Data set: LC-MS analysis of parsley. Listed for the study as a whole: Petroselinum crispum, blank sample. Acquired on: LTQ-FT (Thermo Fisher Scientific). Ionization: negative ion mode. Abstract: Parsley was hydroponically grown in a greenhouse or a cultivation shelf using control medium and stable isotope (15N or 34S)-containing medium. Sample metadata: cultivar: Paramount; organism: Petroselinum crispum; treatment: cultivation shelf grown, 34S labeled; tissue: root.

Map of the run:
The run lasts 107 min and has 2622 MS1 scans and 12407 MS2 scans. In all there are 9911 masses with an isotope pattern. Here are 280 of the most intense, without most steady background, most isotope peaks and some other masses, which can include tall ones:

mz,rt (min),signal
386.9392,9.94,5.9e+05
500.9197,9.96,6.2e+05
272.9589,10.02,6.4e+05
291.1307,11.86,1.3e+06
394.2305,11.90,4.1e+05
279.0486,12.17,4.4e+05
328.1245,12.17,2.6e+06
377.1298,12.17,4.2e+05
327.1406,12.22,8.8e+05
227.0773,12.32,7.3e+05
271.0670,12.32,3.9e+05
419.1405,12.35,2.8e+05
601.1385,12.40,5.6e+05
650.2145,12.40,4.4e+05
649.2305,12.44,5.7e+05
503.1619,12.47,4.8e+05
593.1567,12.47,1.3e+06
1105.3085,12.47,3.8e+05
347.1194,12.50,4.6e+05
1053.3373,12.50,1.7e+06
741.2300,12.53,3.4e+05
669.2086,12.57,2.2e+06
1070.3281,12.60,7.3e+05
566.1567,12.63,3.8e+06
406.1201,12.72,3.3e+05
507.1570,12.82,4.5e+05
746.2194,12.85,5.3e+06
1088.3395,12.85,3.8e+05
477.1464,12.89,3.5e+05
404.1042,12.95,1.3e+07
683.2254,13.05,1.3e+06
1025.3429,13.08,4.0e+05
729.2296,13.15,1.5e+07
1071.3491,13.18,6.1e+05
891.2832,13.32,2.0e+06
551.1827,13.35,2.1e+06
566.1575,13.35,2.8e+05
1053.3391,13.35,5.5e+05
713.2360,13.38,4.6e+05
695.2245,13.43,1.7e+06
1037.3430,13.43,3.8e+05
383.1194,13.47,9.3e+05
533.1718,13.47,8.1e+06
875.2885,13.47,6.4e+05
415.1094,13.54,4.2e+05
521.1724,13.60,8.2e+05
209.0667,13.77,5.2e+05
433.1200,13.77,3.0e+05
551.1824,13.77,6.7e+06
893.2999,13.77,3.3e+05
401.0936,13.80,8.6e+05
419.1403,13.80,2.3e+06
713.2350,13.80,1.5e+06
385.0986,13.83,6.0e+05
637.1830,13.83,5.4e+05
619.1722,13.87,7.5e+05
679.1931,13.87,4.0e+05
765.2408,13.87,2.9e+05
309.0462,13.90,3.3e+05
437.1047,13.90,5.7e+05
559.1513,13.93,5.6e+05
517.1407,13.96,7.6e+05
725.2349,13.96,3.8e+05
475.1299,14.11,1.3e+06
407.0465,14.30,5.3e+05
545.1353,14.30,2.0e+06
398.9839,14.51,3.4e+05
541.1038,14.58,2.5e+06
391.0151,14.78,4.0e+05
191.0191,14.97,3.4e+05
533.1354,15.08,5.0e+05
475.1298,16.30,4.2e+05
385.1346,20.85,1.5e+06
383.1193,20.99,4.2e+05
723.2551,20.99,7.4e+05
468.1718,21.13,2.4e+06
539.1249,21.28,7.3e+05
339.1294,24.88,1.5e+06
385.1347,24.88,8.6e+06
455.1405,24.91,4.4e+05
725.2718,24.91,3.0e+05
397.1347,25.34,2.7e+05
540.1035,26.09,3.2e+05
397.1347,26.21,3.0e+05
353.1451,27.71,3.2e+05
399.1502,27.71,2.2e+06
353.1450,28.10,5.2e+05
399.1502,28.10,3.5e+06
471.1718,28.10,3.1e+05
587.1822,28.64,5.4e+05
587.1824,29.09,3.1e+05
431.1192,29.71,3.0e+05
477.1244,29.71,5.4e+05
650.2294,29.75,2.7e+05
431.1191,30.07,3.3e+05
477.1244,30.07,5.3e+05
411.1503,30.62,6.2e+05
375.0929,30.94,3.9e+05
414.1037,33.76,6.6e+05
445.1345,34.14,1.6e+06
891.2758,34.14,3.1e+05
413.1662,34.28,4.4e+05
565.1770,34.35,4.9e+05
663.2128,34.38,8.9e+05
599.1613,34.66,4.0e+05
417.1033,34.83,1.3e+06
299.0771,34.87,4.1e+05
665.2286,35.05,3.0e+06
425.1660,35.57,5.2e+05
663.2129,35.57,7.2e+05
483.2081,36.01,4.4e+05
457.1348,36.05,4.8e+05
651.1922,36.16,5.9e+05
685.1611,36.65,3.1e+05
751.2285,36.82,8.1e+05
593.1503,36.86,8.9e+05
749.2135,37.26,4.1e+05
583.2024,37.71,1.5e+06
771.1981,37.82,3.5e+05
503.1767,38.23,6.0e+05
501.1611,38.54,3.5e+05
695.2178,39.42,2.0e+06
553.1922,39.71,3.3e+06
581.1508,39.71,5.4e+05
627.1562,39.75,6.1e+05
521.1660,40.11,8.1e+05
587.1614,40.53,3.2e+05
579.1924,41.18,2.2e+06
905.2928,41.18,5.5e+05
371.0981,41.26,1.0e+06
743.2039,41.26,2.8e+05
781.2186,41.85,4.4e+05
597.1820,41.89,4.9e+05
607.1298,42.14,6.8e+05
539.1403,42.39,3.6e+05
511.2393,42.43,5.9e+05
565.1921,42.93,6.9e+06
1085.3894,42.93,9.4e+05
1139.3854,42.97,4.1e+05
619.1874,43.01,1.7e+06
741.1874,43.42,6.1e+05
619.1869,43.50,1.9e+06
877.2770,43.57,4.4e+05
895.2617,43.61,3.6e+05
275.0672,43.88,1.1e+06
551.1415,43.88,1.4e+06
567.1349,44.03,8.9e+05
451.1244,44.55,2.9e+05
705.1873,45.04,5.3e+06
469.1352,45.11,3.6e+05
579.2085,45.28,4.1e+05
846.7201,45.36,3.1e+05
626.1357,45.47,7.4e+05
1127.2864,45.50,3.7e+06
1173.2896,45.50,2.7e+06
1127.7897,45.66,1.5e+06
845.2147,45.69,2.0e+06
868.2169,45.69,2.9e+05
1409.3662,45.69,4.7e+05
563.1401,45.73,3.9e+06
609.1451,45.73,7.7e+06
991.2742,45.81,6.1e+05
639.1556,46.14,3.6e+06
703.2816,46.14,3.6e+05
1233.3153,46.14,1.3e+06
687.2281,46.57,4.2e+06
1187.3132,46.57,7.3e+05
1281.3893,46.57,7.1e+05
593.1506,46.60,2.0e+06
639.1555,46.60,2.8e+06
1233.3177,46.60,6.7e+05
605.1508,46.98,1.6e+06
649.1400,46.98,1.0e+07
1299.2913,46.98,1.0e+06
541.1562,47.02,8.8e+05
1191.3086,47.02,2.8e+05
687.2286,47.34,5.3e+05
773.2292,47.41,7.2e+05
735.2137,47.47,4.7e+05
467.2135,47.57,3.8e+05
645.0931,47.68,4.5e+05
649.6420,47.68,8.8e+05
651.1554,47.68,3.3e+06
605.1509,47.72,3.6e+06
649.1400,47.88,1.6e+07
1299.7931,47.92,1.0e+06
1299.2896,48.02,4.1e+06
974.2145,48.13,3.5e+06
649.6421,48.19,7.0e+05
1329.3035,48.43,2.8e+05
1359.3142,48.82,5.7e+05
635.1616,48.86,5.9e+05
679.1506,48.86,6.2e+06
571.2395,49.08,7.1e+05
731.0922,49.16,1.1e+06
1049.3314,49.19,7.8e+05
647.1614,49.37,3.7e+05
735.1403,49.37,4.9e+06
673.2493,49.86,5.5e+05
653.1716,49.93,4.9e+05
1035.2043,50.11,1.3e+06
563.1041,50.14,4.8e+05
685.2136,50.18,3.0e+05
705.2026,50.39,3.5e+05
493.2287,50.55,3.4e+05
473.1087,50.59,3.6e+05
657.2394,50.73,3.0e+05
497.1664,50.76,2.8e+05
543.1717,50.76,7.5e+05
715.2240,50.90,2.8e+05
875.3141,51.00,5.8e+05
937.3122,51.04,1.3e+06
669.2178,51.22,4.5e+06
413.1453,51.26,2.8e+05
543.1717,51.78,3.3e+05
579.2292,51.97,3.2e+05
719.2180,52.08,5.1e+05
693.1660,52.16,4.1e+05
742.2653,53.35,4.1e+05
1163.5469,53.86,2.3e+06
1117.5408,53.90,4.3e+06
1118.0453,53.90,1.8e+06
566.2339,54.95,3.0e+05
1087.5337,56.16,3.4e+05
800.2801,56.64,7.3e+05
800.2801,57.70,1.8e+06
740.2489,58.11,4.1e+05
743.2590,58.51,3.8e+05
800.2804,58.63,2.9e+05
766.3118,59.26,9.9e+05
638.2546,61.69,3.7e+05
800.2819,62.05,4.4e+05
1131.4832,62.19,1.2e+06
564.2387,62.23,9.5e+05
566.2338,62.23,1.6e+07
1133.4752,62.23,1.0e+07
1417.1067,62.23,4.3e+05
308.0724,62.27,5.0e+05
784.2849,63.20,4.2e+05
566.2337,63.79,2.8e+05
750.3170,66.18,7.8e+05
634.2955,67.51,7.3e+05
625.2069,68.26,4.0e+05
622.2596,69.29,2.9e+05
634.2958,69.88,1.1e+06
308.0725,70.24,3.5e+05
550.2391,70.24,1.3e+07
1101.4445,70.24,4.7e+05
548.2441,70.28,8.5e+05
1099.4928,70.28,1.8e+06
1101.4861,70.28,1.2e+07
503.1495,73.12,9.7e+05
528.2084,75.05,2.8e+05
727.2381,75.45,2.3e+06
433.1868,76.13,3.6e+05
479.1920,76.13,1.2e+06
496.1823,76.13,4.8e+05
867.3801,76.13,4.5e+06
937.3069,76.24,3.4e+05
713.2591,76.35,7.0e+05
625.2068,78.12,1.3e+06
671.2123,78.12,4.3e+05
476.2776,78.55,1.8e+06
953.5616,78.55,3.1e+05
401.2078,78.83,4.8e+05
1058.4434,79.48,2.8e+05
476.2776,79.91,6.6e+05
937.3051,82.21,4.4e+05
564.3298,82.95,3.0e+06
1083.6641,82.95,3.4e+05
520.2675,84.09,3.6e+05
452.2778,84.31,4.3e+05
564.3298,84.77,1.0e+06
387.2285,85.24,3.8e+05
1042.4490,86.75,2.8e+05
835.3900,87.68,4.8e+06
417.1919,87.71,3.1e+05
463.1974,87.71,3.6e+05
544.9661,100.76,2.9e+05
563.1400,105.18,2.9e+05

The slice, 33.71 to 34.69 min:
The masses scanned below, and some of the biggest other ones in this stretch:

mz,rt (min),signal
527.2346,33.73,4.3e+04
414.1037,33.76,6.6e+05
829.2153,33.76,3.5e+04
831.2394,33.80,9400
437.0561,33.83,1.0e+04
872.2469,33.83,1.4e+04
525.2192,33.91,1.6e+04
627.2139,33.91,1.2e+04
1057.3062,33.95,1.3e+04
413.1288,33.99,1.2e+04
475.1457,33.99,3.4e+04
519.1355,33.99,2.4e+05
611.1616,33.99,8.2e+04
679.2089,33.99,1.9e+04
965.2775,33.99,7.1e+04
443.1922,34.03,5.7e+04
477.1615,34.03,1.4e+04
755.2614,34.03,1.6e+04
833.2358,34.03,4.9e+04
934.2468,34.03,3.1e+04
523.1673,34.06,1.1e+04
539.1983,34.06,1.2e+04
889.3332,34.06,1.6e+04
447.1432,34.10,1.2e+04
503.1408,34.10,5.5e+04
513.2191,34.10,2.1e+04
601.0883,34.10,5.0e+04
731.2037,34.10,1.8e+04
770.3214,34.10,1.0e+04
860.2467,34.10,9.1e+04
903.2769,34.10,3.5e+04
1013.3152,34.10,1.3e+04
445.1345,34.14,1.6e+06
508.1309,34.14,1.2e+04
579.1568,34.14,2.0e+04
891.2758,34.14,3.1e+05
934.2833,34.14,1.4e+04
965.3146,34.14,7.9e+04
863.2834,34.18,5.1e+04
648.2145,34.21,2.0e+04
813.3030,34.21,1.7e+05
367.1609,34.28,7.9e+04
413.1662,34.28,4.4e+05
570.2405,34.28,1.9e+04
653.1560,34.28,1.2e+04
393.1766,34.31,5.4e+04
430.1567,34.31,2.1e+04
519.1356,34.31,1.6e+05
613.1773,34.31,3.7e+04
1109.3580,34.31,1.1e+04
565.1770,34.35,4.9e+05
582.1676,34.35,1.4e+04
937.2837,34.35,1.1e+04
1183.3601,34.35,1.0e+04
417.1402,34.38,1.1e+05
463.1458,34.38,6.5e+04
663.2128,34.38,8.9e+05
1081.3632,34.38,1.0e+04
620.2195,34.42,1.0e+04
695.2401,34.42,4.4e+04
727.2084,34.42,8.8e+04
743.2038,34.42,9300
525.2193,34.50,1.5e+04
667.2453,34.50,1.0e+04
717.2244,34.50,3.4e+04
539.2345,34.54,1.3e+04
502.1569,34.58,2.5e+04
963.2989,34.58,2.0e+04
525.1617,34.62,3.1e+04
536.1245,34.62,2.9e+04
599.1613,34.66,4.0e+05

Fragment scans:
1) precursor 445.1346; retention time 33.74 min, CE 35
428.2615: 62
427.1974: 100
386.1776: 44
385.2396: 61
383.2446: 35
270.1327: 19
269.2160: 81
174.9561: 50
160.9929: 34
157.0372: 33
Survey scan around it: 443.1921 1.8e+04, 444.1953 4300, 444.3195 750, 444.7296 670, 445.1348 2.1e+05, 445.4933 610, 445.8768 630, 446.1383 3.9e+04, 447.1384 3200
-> Best ion formula, uncertain: C19H25O12-. This scan alone may not settle the call. Much of the strong signal is not assigned to this ion.

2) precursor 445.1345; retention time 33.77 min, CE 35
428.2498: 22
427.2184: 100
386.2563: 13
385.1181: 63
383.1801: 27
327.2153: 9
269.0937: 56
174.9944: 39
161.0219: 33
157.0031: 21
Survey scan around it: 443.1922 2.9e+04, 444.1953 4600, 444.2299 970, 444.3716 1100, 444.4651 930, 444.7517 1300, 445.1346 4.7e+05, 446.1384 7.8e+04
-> Best ion formula, uncertain: C19H25O12-. Much of the strong signal is not assigned to this ion.

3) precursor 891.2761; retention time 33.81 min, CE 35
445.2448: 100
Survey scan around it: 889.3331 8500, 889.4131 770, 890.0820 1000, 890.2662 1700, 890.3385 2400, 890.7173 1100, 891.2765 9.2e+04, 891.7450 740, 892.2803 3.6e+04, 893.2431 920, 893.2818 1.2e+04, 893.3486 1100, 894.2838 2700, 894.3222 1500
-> Best ion formula, uncertain: C38H51O24-. This scan alone may not settle the call. (p = 0.83).
Annotated peaks:
  m/z 445.2448 C22H37O9-

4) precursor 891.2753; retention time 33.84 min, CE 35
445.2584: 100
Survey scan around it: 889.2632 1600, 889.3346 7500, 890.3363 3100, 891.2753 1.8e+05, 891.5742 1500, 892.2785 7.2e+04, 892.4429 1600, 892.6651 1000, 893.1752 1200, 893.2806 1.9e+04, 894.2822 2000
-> Best ion formula, uncertain: C38H51O24-. This scan alone may not settle the call. (p = 0.83).
Annotated peaks:
  m/z 445.2584 C26H37O6-

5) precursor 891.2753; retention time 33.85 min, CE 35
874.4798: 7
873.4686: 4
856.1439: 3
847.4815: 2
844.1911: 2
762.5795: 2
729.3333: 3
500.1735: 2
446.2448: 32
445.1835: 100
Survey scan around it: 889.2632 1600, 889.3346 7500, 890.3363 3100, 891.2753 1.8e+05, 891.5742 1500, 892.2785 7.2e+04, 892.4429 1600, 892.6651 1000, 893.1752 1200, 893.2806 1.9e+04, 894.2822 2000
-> Best ion formula, uncertain: C38H51O24-. This scan alone may not settle the call.

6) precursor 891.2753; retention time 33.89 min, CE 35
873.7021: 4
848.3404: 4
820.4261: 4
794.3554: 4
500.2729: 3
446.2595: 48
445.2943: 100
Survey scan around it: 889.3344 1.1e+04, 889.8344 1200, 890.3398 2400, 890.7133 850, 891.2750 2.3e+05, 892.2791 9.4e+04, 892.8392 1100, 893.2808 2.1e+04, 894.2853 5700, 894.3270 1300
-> Best ion formula, uncertain: C38H51O24-. This scan alone may not settle the call. (p = 0.83).
Annotated peaks:
  m/z 445.2943 C27H41O5-

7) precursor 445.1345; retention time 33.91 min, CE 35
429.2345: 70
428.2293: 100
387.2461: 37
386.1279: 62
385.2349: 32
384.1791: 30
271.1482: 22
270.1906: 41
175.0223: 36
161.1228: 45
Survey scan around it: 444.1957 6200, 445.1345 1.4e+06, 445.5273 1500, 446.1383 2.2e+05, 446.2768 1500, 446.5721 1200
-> Ion formula C19H25O12-; adduct and structure open. This scan alone may not settle the call. Much of the strong signal is not assigned to this ion.

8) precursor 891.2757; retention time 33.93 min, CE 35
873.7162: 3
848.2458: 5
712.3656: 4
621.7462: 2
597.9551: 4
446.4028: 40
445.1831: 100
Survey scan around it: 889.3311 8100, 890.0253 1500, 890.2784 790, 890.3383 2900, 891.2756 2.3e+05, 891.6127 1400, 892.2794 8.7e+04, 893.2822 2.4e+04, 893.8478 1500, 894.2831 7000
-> Best ion formula, uncertain: C38H51O24-. This scan alone may not settle the call.

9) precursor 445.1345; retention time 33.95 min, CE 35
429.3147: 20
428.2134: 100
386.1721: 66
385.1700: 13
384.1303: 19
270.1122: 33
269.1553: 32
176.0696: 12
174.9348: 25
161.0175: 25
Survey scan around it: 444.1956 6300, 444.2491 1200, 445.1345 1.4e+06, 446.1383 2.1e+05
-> Ion formula C19H25O12-; adduct and structure open. This scan alone may not settle the call. Much of the strong signal is not assigned to this ion.

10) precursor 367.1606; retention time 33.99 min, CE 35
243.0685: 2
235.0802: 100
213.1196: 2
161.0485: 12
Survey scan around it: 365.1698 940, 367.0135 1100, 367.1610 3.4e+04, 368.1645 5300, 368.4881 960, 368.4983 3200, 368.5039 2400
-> Ion formula C15H27O10-; adduct and structure open. This scan alone may not settle the call.

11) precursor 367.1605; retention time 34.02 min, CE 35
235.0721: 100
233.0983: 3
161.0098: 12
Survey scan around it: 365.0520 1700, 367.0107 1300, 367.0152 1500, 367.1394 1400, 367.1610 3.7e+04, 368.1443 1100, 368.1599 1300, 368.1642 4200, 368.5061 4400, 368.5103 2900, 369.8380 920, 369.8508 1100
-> Ion formula C15H27O10-; adduct and structure open. This scan alone may not settle the call. Much of the strong signal is not assigned to this ion.

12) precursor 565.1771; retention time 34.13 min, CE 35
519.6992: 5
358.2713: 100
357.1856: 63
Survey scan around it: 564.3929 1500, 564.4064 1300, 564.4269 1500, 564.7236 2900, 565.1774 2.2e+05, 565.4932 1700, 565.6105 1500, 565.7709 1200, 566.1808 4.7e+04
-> Ion formula C23H33O16-; adduct and structure open. This scan alone may not settle the call. Much of the strong signal is not assigned to this ion.

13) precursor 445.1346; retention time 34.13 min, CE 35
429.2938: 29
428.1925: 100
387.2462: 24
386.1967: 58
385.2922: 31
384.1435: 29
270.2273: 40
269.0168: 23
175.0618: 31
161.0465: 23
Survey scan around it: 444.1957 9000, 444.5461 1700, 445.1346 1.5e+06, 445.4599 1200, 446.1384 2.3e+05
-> Ion formula C19H25O12-; adduct and structure open. This scan alone may not settle the call. Much of the strong signal is not assigned to this ion.

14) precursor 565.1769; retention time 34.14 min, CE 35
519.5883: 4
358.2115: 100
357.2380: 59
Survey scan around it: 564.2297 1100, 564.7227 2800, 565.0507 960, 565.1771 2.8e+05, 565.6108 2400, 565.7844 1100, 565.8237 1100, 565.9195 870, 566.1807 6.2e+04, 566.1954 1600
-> Ion formula C23H33O16-; adduct and structure open. This scan alone may not settle the call.

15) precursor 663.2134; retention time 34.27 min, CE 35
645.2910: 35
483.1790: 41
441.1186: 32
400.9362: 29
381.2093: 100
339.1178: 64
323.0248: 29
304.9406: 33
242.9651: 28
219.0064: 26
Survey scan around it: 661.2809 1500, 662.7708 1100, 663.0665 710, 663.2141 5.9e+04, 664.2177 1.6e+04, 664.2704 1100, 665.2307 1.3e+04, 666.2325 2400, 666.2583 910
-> Ion formula C28H39O18-; adduct and structure open. This scan alone may not settle the call. Much of the strong signal is not assigned to this ion.

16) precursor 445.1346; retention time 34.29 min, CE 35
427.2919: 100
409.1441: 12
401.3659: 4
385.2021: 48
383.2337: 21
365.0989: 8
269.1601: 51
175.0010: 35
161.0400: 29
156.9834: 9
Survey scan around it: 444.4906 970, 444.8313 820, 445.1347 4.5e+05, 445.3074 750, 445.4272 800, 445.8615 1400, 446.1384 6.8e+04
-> Ion formula C19H25O12-; adduct and structure open. This scan alone may not settle the call. Much of the strong signal is not assigned to this ion.

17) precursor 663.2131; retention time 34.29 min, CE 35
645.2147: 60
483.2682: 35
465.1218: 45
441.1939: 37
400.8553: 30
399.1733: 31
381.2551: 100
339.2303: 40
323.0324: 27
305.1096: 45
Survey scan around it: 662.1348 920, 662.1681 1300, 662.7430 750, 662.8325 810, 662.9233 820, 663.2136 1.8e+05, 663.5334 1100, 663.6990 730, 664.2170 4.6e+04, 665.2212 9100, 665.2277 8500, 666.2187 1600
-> Ion formula C28H39O18-; adduct and structure open. This scan alone may not settle the call. Much of the strong signal is not assigned to this ion.

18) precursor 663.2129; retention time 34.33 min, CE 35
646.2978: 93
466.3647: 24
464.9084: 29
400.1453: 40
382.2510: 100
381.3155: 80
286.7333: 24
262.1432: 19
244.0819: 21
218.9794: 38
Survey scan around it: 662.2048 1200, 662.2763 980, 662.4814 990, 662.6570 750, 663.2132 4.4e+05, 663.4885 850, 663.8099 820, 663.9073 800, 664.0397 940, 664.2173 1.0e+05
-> Ion formula C28H39O18-; adduct and structure open. This scan alone may not settle the call. Much of the strong signal is not assigned to this ion.

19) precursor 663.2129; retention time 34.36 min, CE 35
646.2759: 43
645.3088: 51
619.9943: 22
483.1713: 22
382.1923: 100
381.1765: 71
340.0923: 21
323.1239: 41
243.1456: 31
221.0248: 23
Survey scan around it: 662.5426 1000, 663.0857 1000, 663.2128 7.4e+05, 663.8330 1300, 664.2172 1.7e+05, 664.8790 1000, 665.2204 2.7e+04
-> Ion formula C28H39O18-; adduct and structure open. This scan alone may not settle the call. Much of the strong signal is not assigned to this ion.

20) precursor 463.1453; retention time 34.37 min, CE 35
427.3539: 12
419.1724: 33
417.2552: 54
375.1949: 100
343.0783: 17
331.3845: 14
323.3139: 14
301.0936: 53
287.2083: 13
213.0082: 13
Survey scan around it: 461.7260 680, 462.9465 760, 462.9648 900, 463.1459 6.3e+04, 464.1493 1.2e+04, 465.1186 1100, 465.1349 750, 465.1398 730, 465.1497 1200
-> Best ion formula, uncertain: C19H27O13-. Much of the strong signal is not assigned to this ion.

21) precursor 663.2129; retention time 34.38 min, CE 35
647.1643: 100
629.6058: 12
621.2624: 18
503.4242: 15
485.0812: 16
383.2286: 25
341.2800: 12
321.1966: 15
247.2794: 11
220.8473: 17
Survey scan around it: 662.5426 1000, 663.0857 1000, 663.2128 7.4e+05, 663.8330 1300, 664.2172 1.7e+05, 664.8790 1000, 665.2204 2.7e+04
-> Ion formula C28H39O18-; adduct and structure open. This scan alone may not settle the call. Much of the strong signal is not assigned to this ion.

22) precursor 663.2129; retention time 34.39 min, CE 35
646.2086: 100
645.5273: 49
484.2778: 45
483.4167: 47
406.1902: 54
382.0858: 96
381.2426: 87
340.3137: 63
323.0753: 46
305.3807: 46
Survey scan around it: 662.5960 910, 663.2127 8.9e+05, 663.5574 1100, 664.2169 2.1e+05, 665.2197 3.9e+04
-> Ion formula C28H39O18-; adduct and structure open. This scan alone may not settle the call. Much of the strong signal is not assigned to this ion.

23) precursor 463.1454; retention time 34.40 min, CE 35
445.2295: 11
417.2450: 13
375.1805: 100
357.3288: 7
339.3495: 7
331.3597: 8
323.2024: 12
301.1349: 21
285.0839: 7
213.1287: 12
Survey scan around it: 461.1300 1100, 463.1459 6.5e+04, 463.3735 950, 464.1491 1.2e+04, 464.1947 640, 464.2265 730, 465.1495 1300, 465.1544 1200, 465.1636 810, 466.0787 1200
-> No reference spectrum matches. Candidate ion formulas, none certain: C23H29O6P2-, score 0.09.

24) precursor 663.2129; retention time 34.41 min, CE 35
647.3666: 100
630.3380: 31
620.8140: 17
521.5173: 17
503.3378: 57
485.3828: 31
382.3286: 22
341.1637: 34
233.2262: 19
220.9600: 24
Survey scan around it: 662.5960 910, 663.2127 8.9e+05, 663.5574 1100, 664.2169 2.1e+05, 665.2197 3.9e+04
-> Ion formula C28H39O18-; adduct and structure open. This scan alone may not settle the call. Much of the strong signal is not assigned to this ion.

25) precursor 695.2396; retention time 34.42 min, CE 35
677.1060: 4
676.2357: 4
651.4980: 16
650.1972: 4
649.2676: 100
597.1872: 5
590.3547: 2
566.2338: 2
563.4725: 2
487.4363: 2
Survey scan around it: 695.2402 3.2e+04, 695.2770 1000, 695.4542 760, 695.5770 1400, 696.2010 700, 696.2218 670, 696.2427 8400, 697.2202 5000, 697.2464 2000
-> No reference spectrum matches. Candidate ion formulas, none certain: C40H37F2N2O5S-, score 0.13.

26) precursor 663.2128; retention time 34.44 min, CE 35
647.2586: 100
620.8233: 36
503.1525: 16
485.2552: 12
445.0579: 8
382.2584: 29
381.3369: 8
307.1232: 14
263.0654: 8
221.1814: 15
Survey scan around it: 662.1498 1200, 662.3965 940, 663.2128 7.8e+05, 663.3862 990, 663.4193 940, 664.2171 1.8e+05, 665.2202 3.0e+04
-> Ion formula C28H39O18-; adduct and structure open. This scan alone may not settle the call. Much of the strong signal is not assigned to this ion.

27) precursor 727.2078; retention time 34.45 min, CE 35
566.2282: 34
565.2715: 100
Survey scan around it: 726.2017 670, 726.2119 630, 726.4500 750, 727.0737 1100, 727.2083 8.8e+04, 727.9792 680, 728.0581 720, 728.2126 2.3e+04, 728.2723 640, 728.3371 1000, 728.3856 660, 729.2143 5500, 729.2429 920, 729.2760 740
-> Best ion formula, uncertain: C32H39O19-. This scan alone may not settle the call. Much of the strong signal is not assigned to this ion.

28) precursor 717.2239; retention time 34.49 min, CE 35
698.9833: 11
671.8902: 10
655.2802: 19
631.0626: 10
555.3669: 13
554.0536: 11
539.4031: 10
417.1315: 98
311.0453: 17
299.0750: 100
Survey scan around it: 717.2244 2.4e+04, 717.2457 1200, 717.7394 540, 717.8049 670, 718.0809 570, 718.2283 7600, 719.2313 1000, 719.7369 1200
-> Best ion formula, uncertain: C31H41O19-.

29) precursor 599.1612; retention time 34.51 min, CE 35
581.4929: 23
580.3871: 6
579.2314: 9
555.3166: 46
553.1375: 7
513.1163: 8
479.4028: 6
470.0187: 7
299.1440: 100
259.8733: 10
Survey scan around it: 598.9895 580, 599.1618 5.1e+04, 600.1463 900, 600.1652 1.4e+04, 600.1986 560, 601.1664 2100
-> Best ion formula, uncertain: C26H31O16-. (p = 0.57).
Annotated peaks:
  m/z 299.1440 C22H19O-

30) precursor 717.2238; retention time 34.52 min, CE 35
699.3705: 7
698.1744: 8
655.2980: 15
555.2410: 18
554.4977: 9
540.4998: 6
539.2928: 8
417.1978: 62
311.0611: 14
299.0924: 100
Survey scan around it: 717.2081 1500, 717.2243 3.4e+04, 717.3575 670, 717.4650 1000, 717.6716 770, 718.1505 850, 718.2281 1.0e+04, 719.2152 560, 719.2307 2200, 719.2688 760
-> Best ion formula, uncertain: C31H41O19-. (p = 0.59).
Annotated peaks:
  m/z 299.0924 C17H15O5-
  m/z 311.0611 C10H15O11-
  m/z 417.1978 C16H33O12-

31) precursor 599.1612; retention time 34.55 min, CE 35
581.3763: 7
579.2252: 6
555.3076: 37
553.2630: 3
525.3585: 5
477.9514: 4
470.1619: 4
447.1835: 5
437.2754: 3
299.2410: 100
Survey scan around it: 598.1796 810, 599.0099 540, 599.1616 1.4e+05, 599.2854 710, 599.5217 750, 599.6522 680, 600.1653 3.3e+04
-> Best ion formula, uncertain: C26H31O16-. This scan alone may not settle the call.

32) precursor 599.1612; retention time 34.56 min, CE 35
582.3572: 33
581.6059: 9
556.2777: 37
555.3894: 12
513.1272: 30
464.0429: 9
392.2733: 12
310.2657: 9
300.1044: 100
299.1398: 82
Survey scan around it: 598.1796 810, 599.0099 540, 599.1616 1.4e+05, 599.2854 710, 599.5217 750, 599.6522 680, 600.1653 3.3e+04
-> Best ion formula, uncertain: C26H31O16-. This scan alone may not settle the call. Much of the strong signal is not assigned to this ion.

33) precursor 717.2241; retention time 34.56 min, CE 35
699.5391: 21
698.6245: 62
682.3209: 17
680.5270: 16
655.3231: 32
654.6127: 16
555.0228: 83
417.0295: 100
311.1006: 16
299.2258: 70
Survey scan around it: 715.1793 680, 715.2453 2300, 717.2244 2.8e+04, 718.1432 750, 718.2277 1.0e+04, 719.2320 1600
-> Best ion formula, uncertain: C31H41O19-. Much of the strong signal is not assigned to this ion.

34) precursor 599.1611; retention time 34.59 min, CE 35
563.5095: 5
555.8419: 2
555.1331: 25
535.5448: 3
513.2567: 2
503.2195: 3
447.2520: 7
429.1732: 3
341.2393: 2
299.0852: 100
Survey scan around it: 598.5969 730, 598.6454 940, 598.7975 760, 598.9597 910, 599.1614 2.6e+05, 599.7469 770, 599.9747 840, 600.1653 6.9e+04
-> Best ion formula, uncertain: C26H31O16-. This scan alone may not settle the call.

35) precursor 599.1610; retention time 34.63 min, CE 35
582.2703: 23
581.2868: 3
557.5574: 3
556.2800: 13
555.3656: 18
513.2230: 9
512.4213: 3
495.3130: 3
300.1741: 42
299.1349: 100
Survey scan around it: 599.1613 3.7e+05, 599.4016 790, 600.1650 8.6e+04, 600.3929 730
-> Best ion formula, uncertain: C26H31O16-. (p = 0.79).
Annotated peaks:
  m/z 299.1349 C11H23O9-
  m/z 300.1741 C19H24O3-•

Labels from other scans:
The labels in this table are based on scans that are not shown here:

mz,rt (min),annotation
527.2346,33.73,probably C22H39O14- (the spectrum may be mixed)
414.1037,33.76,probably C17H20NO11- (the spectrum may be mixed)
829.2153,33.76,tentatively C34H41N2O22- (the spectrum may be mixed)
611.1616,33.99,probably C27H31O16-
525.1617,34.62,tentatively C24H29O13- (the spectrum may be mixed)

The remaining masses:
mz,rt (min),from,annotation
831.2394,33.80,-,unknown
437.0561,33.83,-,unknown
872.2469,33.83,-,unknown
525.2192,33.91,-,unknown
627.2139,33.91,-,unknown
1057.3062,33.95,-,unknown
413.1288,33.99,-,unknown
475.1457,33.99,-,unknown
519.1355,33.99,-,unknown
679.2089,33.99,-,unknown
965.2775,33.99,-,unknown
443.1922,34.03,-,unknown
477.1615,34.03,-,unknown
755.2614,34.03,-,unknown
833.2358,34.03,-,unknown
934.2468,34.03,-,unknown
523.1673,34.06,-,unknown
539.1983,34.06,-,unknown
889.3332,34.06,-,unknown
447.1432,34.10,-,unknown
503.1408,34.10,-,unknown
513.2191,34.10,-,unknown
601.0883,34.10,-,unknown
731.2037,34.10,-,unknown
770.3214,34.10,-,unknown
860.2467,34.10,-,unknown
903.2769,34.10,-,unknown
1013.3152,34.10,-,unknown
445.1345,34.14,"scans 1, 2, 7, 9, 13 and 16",tentatively C19H25O12- (the spectrum may be mixed)
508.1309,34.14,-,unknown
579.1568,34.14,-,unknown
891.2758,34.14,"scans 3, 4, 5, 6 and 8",tentatively C38H51O24-
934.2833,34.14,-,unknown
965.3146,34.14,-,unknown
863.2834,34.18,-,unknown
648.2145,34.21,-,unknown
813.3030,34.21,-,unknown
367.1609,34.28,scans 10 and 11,"probably C15H27O10-, which with 413.1662 and 430.1567 fits [M-H]- of C15H28O10"
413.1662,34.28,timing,probably [M+HCOO]- of the molecule that gives 367.1609 (C15H28O10)
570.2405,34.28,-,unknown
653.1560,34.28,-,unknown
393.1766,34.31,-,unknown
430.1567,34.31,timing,probably [M+NO3]- of the molecule that gives 367.1609 (C15H28O10)
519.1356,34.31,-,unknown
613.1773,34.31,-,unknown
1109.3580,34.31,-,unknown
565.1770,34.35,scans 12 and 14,probably C23H33O16- (the spectrum may be mixed)
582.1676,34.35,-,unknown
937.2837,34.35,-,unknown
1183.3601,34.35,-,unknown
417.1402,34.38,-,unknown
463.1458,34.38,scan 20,tentatively C19H27O13- (the spectrum may be mixed)
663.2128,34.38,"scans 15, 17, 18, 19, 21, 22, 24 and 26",probably C28H39O18- (the spectrum may be mixed)
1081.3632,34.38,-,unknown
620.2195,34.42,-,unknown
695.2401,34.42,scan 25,unknown
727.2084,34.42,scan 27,tentatively C32H39O19- (the spectrum may be mixed)
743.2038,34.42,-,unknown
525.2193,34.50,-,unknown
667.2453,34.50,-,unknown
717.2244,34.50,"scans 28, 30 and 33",tentatively C31H41O19-
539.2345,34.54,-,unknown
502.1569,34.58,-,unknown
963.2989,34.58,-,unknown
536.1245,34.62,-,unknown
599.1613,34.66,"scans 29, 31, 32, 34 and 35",tentatively C26H31O16-

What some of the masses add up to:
- At 34.28 min, 3 masses probably come from one molecule, C15H28O10: 367.1609 [M-H]-, 413.1662 [M+HCOO]- and 430.1567 [M+NO3]-.